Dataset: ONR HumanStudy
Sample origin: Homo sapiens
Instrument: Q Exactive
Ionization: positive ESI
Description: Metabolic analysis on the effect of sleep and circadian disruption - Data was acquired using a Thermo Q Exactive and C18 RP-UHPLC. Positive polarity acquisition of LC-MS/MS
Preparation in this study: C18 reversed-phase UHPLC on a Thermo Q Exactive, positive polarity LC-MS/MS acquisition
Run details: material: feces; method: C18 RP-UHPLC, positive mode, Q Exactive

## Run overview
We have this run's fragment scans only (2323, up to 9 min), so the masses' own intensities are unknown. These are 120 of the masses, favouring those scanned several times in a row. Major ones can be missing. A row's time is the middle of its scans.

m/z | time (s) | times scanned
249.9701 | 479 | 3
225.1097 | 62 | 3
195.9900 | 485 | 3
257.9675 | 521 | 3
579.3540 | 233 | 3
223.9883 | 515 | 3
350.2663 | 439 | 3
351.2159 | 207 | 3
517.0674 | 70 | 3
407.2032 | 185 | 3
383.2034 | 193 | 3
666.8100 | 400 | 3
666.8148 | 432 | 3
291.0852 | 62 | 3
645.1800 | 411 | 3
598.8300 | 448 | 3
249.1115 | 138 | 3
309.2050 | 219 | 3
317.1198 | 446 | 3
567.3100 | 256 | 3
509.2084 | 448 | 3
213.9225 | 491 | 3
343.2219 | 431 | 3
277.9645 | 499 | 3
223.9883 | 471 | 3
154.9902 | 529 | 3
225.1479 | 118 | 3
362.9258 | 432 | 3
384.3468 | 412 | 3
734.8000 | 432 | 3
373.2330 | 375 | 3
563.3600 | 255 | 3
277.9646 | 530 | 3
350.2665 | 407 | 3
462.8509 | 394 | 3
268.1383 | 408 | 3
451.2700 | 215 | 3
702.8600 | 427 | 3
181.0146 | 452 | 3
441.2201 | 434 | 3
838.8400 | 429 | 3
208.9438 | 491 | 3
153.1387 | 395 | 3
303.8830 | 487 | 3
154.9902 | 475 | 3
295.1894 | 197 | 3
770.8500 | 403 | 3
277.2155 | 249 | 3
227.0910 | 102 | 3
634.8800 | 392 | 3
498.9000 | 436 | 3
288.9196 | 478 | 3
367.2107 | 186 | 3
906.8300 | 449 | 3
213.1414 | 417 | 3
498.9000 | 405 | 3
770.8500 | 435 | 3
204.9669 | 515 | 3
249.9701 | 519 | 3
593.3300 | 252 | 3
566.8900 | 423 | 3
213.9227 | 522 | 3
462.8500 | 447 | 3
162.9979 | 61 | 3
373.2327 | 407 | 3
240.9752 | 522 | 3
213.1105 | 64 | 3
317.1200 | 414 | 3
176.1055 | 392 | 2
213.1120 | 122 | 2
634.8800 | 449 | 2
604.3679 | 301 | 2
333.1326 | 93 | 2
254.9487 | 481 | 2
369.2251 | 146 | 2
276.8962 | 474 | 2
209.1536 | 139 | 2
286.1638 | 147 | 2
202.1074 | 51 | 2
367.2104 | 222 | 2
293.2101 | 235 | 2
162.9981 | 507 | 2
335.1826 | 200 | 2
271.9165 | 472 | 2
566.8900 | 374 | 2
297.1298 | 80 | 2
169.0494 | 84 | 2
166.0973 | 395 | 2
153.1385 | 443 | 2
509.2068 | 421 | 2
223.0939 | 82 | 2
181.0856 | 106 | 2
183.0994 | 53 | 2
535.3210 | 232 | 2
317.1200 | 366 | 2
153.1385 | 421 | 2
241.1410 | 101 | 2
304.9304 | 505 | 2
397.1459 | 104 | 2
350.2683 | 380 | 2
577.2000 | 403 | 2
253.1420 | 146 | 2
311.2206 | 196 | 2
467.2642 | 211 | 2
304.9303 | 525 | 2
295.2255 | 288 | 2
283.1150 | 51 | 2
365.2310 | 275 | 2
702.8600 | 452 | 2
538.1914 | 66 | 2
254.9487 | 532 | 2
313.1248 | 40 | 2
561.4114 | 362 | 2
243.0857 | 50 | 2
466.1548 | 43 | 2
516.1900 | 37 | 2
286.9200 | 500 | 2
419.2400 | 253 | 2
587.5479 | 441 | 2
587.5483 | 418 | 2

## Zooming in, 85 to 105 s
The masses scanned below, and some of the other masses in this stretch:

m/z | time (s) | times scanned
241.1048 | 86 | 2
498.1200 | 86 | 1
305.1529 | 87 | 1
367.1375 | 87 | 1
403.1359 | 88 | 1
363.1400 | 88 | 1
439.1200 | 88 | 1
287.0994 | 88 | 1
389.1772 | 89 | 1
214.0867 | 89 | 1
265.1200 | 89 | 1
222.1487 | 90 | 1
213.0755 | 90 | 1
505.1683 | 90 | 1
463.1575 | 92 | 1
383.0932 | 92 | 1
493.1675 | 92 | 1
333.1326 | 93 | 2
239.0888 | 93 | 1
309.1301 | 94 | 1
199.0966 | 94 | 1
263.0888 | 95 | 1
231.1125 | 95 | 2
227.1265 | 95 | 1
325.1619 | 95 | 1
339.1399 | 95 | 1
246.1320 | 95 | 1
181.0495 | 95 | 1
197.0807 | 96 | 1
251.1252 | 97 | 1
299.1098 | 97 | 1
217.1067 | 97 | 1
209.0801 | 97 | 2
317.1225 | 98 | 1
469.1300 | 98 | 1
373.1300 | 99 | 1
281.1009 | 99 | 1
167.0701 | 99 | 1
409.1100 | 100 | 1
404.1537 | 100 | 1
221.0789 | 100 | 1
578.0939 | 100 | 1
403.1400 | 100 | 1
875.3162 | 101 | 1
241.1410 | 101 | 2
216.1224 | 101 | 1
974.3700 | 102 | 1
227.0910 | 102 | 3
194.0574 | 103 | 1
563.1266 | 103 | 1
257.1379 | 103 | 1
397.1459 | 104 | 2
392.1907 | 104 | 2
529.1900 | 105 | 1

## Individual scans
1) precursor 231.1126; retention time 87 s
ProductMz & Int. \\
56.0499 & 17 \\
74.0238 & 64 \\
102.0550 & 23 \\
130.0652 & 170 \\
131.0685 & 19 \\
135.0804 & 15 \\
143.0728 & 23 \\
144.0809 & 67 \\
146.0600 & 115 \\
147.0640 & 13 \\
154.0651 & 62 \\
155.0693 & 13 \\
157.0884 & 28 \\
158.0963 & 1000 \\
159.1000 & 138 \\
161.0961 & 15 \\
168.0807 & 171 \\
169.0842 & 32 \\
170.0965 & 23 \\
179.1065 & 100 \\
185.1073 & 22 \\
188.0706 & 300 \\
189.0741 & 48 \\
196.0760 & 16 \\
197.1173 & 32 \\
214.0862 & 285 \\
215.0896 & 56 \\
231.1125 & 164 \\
Level 2: Tetrahydroharman-3-carboxylic acid | C13H14N2O2 | [M+H]+ | CC1NC(C(=O)O)Cc2c1[nH]c1ccccc21.
Annotated peaks: 231.1125: precursor | 214.0862: C13H12NO2+ loss of NH3 | 196.0760: C13H10NO+ loss of H2O + NH3 | 188.0706: C11H10NO2+ loss of C2H5N | 185.1073: C12H13N2+ loss of CH2O2 | 170.0965: C12H12N+ loss of CH3NO2 | 168.0807: C12H10N+ loss of CH5NO2 | 158.0963: C11H12N+ loss of C2H3NO2 | 154.0651: C11H8N+ loss of C2H7NO2 | 146.0600: C9H8NO+ loss of C4H7NO | 144.0809: C10H10N+ loss of C3H5NO2 | 130.0652: C9H8N+ indolylmethyl (quinolinium) | 102.0550: C4H8NO2+ loss of C9H7N | 74.0238: C2H4NO2+ loss of C11H11N | 56.0499: C3H6N+ loss of C10H9NO2

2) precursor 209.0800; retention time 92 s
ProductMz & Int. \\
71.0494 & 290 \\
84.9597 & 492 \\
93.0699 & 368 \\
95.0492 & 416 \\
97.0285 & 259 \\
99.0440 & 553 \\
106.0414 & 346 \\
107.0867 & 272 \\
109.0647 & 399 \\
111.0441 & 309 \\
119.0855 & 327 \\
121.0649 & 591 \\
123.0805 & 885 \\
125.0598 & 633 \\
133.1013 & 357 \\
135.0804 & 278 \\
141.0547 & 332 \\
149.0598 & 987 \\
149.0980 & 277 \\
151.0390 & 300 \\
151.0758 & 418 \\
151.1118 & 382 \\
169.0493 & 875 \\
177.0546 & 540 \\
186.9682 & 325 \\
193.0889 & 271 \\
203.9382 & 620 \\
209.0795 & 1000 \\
Ion formula C11H13O4+; adduct and structure open. Confidence 1.00.
Annotated peaks: 209.0795: precursor | 177.0546: C10H9O3+ loss of CH4O | 169.0493: C8H9O4+ loss of C3H4 | 151.0758: C9H11O2+ loss of C2H2O2 | 151.0390: C8H7O3+ loss of C3H6O | 149.0598: C9H9O2+ loss of C2H4O2 | 141.0547: C7H9O3+ loss of C4H4O | 135.0804: C9H11O+ loss of C2H2O3 | 125.0598: C7H9O2+ loss of C4H4O2 | 121.0649: C8H9O+ loss of C3H4O3 | 119.0855: C9H11+ loss of C2H2O4 | 111.0441: C6H7O2+ loss of C5H6O2 | 109.0647: C7H9O+ loss of C4H4O3 | 107.0867: C8H11+ loss of C3H2O4 | 99.0440: C5H7O2+ loss of C6H6O2 | 97.0285: C5H5O2+ loss of C6H8O2 | 95.0492: C6H7O+ loss of C5H6O3 | 93.0699: C7H9+ loss of C4H4O4 | 71.0494: C4H7O+ loss of C7H6O3

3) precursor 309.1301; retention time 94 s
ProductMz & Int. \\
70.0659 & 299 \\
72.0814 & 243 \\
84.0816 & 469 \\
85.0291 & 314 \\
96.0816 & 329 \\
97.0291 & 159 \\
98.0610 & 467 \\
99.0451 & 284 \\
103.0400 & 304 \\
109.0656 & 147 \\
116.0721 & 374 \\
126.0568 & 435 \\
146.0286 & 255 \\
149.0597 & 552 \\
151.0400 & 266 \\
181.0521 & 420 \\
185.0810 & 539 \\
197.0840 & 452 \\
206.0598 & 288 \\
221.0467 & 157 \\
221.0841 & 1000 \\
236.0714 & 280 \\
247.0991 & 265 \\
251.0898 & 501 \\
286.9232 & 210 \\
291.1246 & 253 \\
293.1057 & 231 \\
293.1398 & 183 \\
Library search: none. No confident formula. By mass alone: 99.0451 C5H7O2+, 98.0610 C5H8NO+, 96.0816 C6H10N+, 85.0291 C4H5O2+, 84.0816 C5H10N+, 72.0814 C4H10N+, 70.0659 C4H8N+.

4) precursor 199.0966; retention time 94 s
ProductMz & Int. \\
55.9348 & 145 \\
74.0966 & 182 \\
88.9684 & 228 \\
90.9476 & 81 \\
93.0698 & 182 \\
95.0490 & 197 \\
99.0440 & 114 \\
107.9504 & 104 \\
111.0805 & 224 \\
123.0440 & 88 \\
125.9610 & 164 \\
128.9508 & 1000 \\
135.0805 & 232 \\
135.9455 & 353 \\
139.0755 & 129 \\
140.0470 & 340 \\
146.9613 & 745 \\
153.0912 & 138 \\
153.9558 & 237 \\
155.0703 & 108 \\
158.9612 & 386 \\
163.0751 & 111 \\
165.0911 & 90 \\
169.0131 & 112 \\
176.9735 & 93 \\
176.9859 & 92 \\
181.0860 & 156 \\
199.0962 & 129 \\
Ion formula C10H15O4+; adduct and structure open. This scan alone may not settle the call. Some main peaks are unassigned, so the spectrum may be mixed.

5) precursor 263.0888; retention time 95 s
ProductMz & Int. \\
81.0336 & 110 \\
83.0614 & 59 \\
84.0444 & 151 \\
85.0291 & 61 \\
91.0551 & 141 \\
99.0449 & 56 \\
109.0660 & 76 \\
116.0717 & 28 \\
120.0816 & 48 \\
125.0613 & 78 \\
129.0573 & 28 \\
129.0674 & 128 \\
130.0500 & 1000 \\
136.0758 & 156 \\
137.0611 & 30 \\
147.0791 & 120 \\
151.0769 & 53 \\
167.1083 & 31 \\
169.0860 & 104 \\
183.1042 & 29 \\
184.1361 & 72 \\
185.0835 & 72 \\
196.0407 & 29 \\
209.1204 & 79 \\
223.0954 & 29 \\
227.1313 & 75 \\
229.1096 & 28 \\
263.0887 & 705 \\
Ion formula probably C12H16NaO5+. This scan alone may not settle the call. Some main peaks are unassigned, so the spectrum may be mixed.

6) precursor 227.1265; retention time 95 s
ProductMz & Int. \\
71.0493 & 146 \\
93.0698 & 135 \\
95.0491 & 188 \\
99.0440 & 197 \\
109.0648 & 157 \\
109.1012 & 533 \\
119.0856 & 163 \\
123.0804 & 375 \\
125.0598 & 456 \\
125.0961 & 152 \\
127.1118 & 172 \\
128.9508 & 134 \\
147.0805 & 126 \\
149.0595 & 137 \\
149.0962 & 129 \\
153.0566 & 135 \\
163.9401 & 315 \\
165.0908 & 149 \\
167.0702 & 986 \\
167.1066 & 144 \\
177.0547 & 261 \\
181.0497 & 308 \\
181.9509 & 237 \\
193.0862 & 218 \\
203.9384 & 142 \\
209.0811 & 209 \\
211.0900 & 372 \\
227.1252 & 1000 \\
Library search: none. Formula candidates: C12H19O4+, score 0.16. Mass differences fit C2H4O2 to 167.1066. By mass alone: 119.0856 C9H11+, 109.1012 C8H13+, 93.0698 C7H9+.

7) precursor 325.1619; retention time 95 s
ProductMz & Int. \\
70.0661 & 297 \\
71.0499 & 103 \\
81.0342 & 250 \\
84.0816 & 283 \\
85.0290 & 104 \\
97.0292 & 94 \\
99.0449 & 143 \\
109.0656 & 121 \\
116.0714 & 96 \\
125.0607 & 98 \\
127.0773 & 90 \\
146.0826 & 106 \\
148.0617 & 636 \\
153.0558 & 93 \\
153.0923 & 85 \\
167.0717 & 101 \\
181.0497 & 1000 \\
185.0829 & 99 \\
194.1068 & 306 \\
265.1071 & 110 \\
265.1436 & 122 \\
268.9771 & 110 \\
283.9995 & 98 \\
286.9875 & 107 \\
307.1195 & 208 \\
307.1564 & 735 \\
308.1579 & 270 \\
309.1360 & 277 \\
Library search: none. No confident formula. By mass alone: 125.0607 C7H9O2+, 116.0714 C5H10NO2+, 85.0290 C4H5O2+, 84.0816 C5H10N+, 70.0661 C4H8N+.

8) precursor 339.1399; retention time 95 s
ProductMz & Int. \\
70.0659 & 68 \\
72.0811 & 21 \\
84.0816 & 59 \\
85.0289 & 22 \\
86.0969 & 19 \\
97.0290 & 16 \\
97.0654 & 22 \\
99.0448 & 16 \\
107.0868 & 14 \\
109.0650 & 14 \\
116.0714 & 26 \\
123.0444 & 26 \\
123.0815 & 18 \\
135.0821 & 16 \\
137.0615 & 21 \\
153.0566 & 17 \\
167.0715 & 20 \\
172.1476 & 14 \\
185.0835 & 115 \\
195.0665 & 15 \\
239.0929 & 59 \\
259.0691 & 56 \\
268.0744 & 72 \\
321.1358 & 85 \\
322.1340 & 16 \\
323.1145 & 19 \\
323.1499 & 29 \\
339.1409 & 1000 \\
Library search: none. No confident formula. By mass alone: 116.0714 C5H10NO2+, 107.0868 C8H11+, 86.0969 C5H12N+, 85.0289 C4H5O2+, 84.0816 C5H10N+, 72.0811 C4H10N+, 70.0659 C4H8N+.

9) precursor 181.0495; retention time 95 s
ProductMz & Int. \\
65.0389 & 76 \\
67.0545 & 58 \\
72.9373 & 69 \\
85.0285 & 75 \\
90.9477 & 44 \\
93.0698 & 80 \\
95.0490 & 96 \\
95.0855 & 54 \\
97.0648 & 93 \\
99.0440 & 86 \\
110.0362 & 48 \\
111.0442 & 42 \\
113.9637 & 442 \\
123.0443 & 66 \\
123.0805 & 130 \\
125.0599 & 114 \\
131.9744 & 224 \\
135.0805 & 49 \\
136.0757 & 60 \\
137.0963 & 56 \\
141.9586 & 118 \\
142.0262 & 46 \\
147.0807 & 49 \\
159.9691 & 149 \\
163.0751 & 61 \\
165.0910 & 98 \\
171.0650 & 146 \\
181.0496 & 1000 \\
Ion formula C9H9O4+; adduct and structure open. Some main peaks are unassigned, so the spectrum may be mixed.

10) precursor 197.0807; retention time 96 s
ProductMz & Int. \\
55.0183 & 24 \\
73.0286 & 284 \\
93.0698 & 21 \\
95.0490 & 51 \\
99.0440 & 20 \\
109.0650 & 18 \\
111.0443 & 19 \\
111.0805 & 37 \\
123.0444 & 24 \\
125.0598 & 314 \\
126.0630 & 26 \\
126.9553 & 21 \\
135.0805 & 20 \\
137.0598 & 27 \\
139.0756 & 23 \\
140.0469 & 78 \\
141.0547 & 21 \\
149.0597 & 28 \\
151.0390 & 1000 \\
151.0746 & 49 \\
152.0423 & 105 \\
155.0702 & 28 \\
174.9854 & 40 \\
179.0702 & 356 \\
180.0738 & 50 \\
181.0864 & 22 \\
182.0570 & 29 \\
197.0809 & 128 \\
Ion formula C10H13O4+; adduct and structure open. Confidence 1.00.
Annotated peaks: 197.0809: precursor | 179.0702: C10H11O3+ loss of H2O | 151.0746: C9H11O2+ loss of CH2O2 | 151.0390: C8H7O3+ loss of C2H6O | 125.0598: C7H9O2+ loss of C3H4O2 | 95.0490: C6H7O+ loss of C4H6O3 | 73.0286: C3H5O2+ loss of C7H8O2

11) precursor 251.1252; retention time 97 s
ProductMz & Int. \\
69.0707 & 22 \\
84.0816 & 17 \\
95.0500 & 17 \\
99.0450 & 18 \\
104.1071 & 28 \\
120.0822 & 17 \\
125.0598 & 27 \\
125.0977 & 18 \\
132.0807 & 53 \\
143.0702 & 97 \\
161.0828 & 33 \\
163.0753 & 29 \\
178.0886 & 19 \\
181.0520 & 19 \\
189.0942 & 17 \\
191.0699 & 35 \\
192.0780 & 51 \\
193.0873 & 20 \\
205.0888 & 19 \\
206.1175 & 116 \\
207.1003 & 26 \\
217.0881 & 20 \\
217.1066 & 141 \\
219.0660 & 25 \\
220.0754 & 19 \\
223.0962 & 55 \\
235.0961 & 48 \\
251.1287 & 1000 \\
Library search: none. No confident formula. By mass alone: 132.0807 C9H10N+, 104.1071 C5H14NO+, 99.0450 C5H7O2+, 84.0816 C5H10N+, 69.0707 C5H9+.

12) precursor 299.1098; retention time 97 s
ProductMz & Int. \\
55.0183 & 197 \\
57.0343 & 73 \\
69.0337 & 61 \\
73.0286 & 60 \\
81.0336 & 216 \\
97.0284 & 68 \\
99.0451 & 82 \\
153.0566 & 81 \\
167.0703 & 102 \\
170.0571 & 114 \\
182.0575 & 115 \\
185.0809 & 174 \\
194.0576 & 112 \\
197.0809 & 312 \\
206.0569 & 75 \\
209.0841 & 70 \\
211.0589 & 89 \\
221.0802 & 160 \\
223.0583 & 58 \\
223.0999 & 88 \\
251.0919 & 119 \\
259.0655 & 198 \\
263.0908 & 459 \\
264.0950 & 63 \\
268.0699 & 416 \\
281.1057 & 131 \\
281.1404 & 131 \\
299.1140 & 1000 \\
Ion formula probably C14H19O7+. This scan alone may not settle the call. Confidence 0.71.
Annotated peaks: 299.1140: precursor | 263.0908: C14H15O5+ loss of 2 H2O | 251.0919: C13H15O5+ loss of CH4O2 | 223.0583: C11H11O5+ loss of C3H8O2 | 221.0802: C12H13O4+ loss of C2H6O3 | 211.0589: C10H11O5+ loss of C4H8O2 | 197.0809: C10H13O4+ loss of C4H6O3 | 185.0809: C9H13O4+ loss of C5H6O3 | 167.0703: C9H11O3+ loss of C5H8O4 | 99.0451: C5H7O2+ | 97.0284: C5H5O2+ | 81.0336: C5H5O+ | 73.0286: C3H5O2+ | 69.0337: C4H5O+ | 57.0343: C3H5O+ | 55.0183: C3H3O+

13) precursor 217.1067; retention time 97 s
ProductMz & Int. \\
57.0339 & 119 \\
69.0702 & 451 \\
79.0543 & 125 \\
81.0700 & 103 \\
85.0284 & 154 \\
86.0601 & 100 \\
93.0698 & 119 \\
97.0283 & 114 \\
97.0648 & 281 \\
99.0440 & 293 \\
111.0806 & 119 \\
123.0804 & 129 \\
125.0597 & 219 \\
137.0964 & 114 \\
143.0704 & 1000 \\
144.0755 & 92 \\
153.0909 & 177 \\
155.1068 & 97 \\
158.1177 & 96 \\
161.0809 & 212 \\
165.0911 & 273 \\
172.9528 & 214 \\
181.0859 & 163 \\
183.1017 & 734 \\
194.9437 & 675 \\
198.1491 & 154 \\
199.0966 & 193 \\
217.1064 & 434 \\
Likely formula C10H16O5 ([M+H]+, ion C10H17O5+). Confidence 0.79.
Annotated peaks: 217.1064: precursor | 199.0966: C10H15O4+ loss of H2O | 181.0859: C10H13O3+ loss of 2 H2O | 161.0809: C7H13O4+ loss of C3H4O | 155.1068: C9H15O2+ loss of CH2O3 | 153.0909: C9H13O2+ loss of CH2O2 + H2O | 143.0704: C7H11O3+ loss of C3H6O2 | 137.0964: C9H13O+ loss of CH4O4 | 125.0597: C7H9O2+ loss of C3H8O3 | 111.0806: C7H11O+ loss of C3H6O4 | 99.0440: C5H7O2+ loss of C5H10O3 | 97.0648: C6H9O+ loss of C4H8O4 | 97.0283: C5H5O2+ loss of C5H12O3 | 93.0698: C7H9+ loss of C3H8O5 | 85.0284: C4H5O2+ loss of C6H12O3 | 81.0700: C6H9+ loss of C4H8O5 | 79.0543: C6H7+ loss of C4H10O5 | 69.0702: C5H9+ loss of C5H8O5 | 57.0339: C3H5O+ loss of C7H12O4

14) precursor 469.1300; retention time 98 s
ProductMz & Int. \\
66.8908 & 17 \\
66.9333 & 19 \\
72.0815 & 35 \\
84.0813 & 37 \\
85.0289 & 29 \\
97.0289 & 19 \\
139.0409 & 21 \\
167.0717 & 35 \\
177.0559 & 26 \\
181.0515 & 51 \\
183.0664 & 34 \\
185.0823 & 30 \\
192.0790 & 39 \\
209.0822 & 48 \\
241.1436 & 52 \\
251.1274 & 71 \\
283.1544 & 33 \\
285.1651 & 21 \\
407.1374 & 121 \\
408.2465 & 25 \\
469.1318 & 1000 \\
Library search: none. No confident formula. By mass alone: 85.0289 C4H5O2+, 84.0813 C5H10N+, 72.0815 C4H10N+.

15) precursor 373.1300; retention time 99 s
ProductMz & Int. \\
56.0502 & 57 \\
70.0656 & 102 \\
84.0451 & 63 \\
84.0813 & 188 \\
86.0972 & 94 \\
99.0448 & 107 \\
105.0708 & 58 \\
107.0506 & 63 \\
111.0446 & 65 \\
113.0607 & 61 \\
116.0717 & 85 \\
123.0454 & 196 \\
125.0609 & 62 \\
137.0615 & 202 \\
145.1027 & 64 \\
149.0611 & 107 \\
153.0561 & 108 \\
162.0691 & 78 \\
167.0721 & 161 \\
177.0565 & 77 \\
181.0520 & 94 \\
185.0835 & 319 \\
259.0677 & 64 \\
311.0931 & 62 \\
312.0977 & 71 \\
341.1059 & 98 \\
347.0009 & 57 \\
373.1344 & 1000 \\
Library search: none. No confident formula. Mass differences fit CH4O to 341.1059. By mass alone: 125.0609 C7H9O2+, 116.0717 C5H10NO2+, 113.0607 C6H9O2+, 105.0708 C8H9+, 86.0972 C5H12N+, 84.0813 C5H10N+, 84.0451 C4H6NO+, 70.0656 C4H8N+, 56.0502 C3H6N+.

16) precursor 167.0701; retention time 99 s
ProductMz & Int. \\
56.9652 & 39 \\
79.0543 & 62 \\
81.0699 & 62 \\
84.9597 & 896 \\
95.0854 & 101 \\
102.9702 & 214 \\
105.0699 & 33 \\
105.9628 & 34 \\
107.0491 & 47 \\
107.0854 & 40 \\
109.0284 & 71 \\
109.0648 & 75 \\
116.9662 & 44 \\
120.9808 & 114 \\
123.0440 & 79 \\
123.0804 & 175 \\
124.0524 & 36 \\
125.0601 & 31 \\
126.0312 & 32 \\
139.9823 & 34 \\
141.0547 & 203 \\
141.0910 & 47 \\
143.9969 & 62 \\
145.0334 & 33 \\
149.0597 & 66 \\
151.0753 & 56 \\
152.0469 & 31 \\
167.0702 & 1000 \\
Ion formula C9H11O3+; adduct and structure open. This scan alone may not settle the call.

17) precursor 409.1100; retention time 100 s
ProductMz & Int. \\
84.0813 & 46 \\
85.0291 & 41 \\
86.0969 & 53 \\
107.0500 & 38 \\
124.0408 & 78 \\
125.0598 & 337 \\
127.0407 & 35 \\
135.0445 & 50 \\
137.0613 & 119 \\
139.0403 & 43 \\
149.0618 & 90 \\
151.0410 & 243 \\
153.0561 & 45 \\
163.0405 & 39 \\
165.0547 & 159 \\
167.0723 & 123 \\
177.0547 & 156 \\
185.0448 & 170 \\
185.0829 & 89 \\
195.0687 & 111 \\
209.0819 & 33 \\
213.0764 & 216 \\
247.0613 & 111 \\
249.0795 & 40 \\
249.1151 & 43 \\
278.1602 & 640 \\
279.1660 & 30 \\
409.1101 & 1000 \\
Ion formula C17H22NaO10+; adduct and structure open. This ion alone may not settle the call.

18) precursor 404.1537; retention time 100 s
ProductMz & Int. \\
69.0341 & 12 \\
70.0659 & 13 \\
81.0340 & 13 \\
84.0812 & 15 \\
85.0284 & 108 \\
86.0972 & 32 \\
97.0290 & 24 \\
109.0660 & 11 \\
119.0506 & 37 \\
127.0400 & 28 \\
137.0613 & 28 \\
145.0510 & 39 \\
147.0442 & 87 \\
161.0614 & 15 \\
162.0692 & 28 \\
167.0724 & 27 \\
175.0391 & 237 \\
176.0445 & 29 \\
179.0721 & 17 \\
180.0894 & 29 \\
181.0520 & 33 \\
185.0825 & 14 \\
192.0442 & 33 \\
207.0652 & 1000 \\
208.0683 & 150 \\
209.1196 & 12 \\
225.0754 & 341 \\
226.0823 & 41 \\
Likely formula C17H22O10 ([M+NH4]+, ion C17H26NO10+). Confidence 0.97.
Candidates for C17H22O10 [M+NH4]+, with the chance of each: Sinapic acid O-glucoside, COc1cc(C=CC(=O)O)cc(OC)c1OC1OC(CO)C(O)C(O)C1O, p=44% | Sinapoylhexoside, COc1cc(C=CC(=O)OC2OC(CO)C(O)C(O)C2O)cc(OC)c1O, p=40% | not listed, p=16%
Annotated peaks: 225.0754: C11H13O5+ loss of C6H13NO5 | 207.0652: C11H11O4+ loss of C6H15NO6 | 175.0391: C10H7O3+ | 147.0442: C9H7O2+ | 85.0284: C4H5O2+

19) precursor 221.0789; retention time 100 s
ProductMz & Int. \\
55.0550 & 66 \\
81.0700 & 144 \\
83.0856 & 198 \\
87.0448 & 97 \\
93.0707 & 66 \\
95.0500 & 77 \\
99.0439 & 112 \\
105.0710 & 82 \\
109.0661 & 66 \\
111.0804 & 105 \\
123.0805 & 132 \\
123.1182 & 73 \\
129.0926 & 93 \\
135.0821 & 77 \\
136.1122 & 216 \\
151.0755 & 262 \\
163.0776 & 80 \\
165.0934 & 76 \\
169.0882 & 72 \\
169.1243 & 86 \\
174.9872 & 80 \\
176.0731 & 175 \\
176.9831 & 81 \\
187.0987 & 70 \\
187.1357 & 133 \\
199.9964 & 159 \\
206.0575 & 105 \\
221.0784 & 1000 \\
Ion formula C10H14NaO4+; adduct and structure open. This scan alone may not settle the call.

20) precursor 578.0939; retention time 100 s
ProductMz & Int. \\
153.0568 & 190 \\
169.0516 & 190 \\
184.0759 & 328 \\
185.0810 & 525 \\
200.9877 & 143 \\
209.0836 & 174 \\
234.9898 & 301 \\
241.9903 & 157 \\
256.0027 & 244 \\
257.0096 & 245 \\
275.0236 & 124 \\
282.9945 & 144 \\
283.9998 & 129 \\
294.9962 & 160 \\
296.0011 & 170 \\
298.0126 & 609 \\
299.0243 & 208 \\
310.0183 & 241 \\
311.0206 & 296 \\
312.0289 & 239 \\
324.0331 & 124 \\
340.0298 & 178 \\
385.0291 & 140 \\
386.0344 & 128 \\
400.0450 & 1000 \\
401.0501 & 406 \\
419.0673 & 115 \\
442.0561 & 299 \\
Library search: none. Formula candidates: C25H24NO13S+, score 0.32.

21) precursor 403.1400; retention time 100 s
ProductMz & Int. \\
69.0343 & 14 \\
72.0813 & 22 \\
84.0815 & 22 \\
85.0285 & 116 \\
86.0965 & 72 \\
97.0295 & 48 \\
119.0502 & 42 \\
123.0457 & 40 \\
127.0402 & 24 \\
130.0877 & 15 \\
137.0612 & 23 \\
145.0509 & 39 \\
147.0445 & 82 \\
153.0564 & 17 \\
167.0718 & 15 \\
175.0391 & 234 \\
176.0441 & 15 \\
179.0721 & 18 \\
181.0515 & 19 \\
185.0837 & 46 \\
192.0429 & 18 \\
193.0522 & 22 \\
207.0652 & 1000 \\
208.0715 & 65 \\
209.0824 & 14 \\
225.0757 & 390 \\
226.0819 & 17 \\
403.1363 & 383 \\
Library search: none. No confident formula. By mass alone: 86.0965 C5H12N+, 85.0285 C4H5O2+.

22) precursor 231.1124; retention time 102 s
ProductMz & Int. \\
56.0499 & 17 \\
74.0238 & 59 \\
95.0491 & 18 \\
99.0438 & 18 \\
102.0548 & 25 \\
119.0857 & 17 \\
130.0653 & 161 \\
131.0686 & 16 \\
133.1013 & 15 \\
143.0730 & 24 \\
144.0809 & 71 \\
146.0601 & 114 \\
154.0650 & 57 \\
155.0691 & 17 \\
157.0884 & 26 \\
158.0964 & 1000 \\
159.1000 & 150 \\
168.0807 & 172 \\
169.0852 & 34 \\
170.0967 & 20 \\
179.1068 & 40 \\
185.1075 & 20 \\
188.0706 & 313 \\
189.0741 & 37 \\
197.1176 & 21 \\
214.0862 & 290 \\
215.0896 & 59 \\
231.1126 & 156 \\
Tetrahydroharman-3-carboxylic acid, C13H14N2O2, [M+H]+, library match (level 2). SMILES CC1NC(C(=O)O)Cc2c1[nH]c1ccccc21.
Annotated peaks: 231.1126: precursor | 214.0862: C13H12NO2+ loss of NH3 | 188.0706: C11H10NO2+ loss of C2H5N | 185.1075: C12H13N2+ loss of CH2O2 | 170.0967: C12H12N+ loss of CH3NO2 | 168.0807: C12H10N+ loss of CH5NO2 | 158.0964: C11H12N+ loss of C2H3NO2 | 154.0650: C11H8N+ loss of C2H7NO2 | 146.0601: C9H8NO+ loss of C4H7NO | 144.0809: C10H10N+ loss of C3H5NO2 | 130.0653: C9H8N+ indolylmethyl (quinolinium) | 102.0548: C4H8NO2+ loss of C9H7N | 74.0238: C2H4NO2+ loss of C11H11N | 56.0499: C3H6N+ loss of C10H9NO2

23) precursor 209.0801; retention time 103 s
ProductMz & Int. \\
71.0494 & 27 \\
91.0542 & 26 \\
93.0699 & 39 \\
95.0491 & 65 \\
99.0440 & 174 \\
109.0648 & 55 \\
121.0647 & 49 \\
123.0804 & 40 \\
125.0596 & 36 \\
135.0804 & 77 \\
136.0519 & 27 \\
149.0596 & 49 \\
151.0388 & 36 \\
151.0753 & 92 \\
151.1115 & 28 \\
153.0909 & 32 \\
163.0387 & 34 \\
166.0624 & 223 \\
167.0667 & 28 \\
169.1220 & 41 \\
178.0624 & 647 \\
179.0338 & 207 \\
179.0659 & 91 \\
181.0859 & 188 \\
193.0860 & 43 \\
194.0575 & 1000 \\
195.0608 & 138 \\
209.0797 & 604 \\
Ion formula C11H13O4+; adduct and structure open. Confidence 0.99.
Annotated peaks: 209.0797: precursor | 181.0859: C10H13O3+ loss of CO | 179.0338: C9H7O4+ loss of C2H6 | 151.0753: C9H11O2+ loss of C2H2O2 | 149.0596: C9H9O2+ loss of C2H4O2 | 135.0804: C9H11O+ loss of C2H2O3 | 121.0647: C8H9O+ loss of C3H4O3 | 109.0648: C7H9O+ loss of C4H4O3 | 99.0440: C5H7O2+ loss of C6H6O2 | 95.0491: C6H7O+ loss of C5H6O3

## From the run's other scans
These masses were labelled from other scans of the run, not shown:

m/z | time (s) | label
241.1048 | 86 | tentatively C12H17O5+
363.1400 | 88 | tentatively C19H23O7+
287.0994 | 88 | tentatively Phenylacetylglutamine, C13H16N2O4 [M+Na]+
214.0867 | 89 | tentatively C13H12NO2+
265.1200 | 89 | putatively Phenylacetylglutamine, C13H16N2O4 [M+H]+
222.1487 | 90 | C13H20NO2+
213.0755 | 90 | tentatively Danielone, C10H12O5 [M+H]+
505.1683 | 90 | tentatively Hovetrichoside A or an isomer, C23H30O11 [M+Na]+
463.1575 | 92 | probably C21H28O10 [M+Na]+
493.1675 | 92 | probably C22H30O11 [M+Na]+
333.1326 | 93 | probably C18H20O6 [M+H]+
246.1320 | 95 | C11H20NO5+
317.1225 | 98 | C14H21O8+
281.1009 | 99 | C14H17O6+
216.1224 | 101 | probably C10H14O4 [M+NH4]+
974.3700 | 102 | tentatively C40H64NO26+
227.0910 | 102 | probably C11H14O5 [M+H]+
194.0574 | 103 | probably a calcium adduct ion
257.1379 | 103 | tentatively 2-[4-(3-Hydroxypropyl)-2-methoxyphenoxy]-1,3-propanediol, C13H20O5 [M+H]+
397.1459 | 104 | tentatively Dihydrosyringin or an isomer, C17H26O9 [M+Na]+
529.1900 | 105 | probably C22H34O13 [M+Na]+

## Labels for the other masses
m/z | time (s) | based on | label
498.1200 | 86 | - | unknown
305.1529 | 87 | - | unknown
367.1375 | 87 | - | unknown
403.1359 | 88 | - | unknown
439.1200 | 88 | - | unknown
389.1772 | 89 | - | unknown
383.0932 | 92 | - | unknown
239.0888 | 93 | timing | probably [M+Na]+ of the molecule that gives 217.1067 (C10H16O5)
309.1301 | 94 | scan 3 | unknown
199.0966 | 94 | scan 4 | probably C10H15O4+ (the spectrum may be mixed)
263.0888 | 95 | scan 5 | tentatively C12H16NaO5+ (the spectrum may be mixed)
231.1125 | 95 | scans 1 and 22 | putatively Tetrahydroharman-3-carboxylic acid, C13H14N2O2 [M+H]+
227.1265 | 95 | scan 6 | unknown
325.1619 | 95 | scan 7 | unknown
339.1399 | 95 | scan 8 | unknown
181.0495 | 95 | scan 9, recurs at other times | probably C9H9O4+ (the spectrum may be mixed) (perhaps background, or a peak's tail)
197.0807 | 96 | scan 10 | C10H13O4+
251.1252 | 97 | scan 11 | unknown
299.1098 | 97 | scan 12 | tentatively C14H19O7+
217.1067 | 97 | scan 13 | probably C10H16O5 [M+H]+
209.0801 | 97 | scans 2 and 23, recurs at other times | C11H13O4+ (perhaps background, or a peak's tail)
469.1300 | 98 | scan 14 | unknown
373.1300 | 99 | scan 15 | unknown
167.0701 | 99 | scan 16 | probably C9H11O3+
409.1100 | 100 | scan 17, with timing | probably [M+Na]+ of the molecule that gives 404.1537 (C17H22O10)
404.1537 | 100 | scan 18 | probably C17H22O10 [M+NH4]+
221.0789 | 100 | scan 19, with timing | probably [M+Na]+ of the molecule that gives 216.1224 (C10H14O4)
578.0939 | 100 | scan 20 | unknown
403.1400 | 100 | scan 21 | unknown
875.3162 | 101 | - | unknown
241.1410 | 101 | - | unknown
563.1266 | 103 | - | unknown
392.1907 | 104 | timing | probably [M+NH4]+ of the molecule that gives 397.1459 (tentatively Dihydrosyringin or an isomer)

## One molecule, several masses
- At 97 s, 2 masses probably come from one molecule, C10H16O5: 217.1067 [M+H]+ and 239.0888 [M+Na]+.
- At 100 s, 2 masses probably come from one molecule, C17H22O10: 404.1537 [M+NH4]+ and 409.1100 [M+Na]+.
- At 101 s, 2 masses probably come from one molecule, C10H14O4: 216.1224 [M+NH4]+ and 221.0789 [M+Na]+.
- At 104 s, 2 masses probably come from one molecule, tentatively Dihydrosyringin or an isomer (C17H26O9): 397.1459 [M+Na]+ and 392.1907 [M+NH4]+.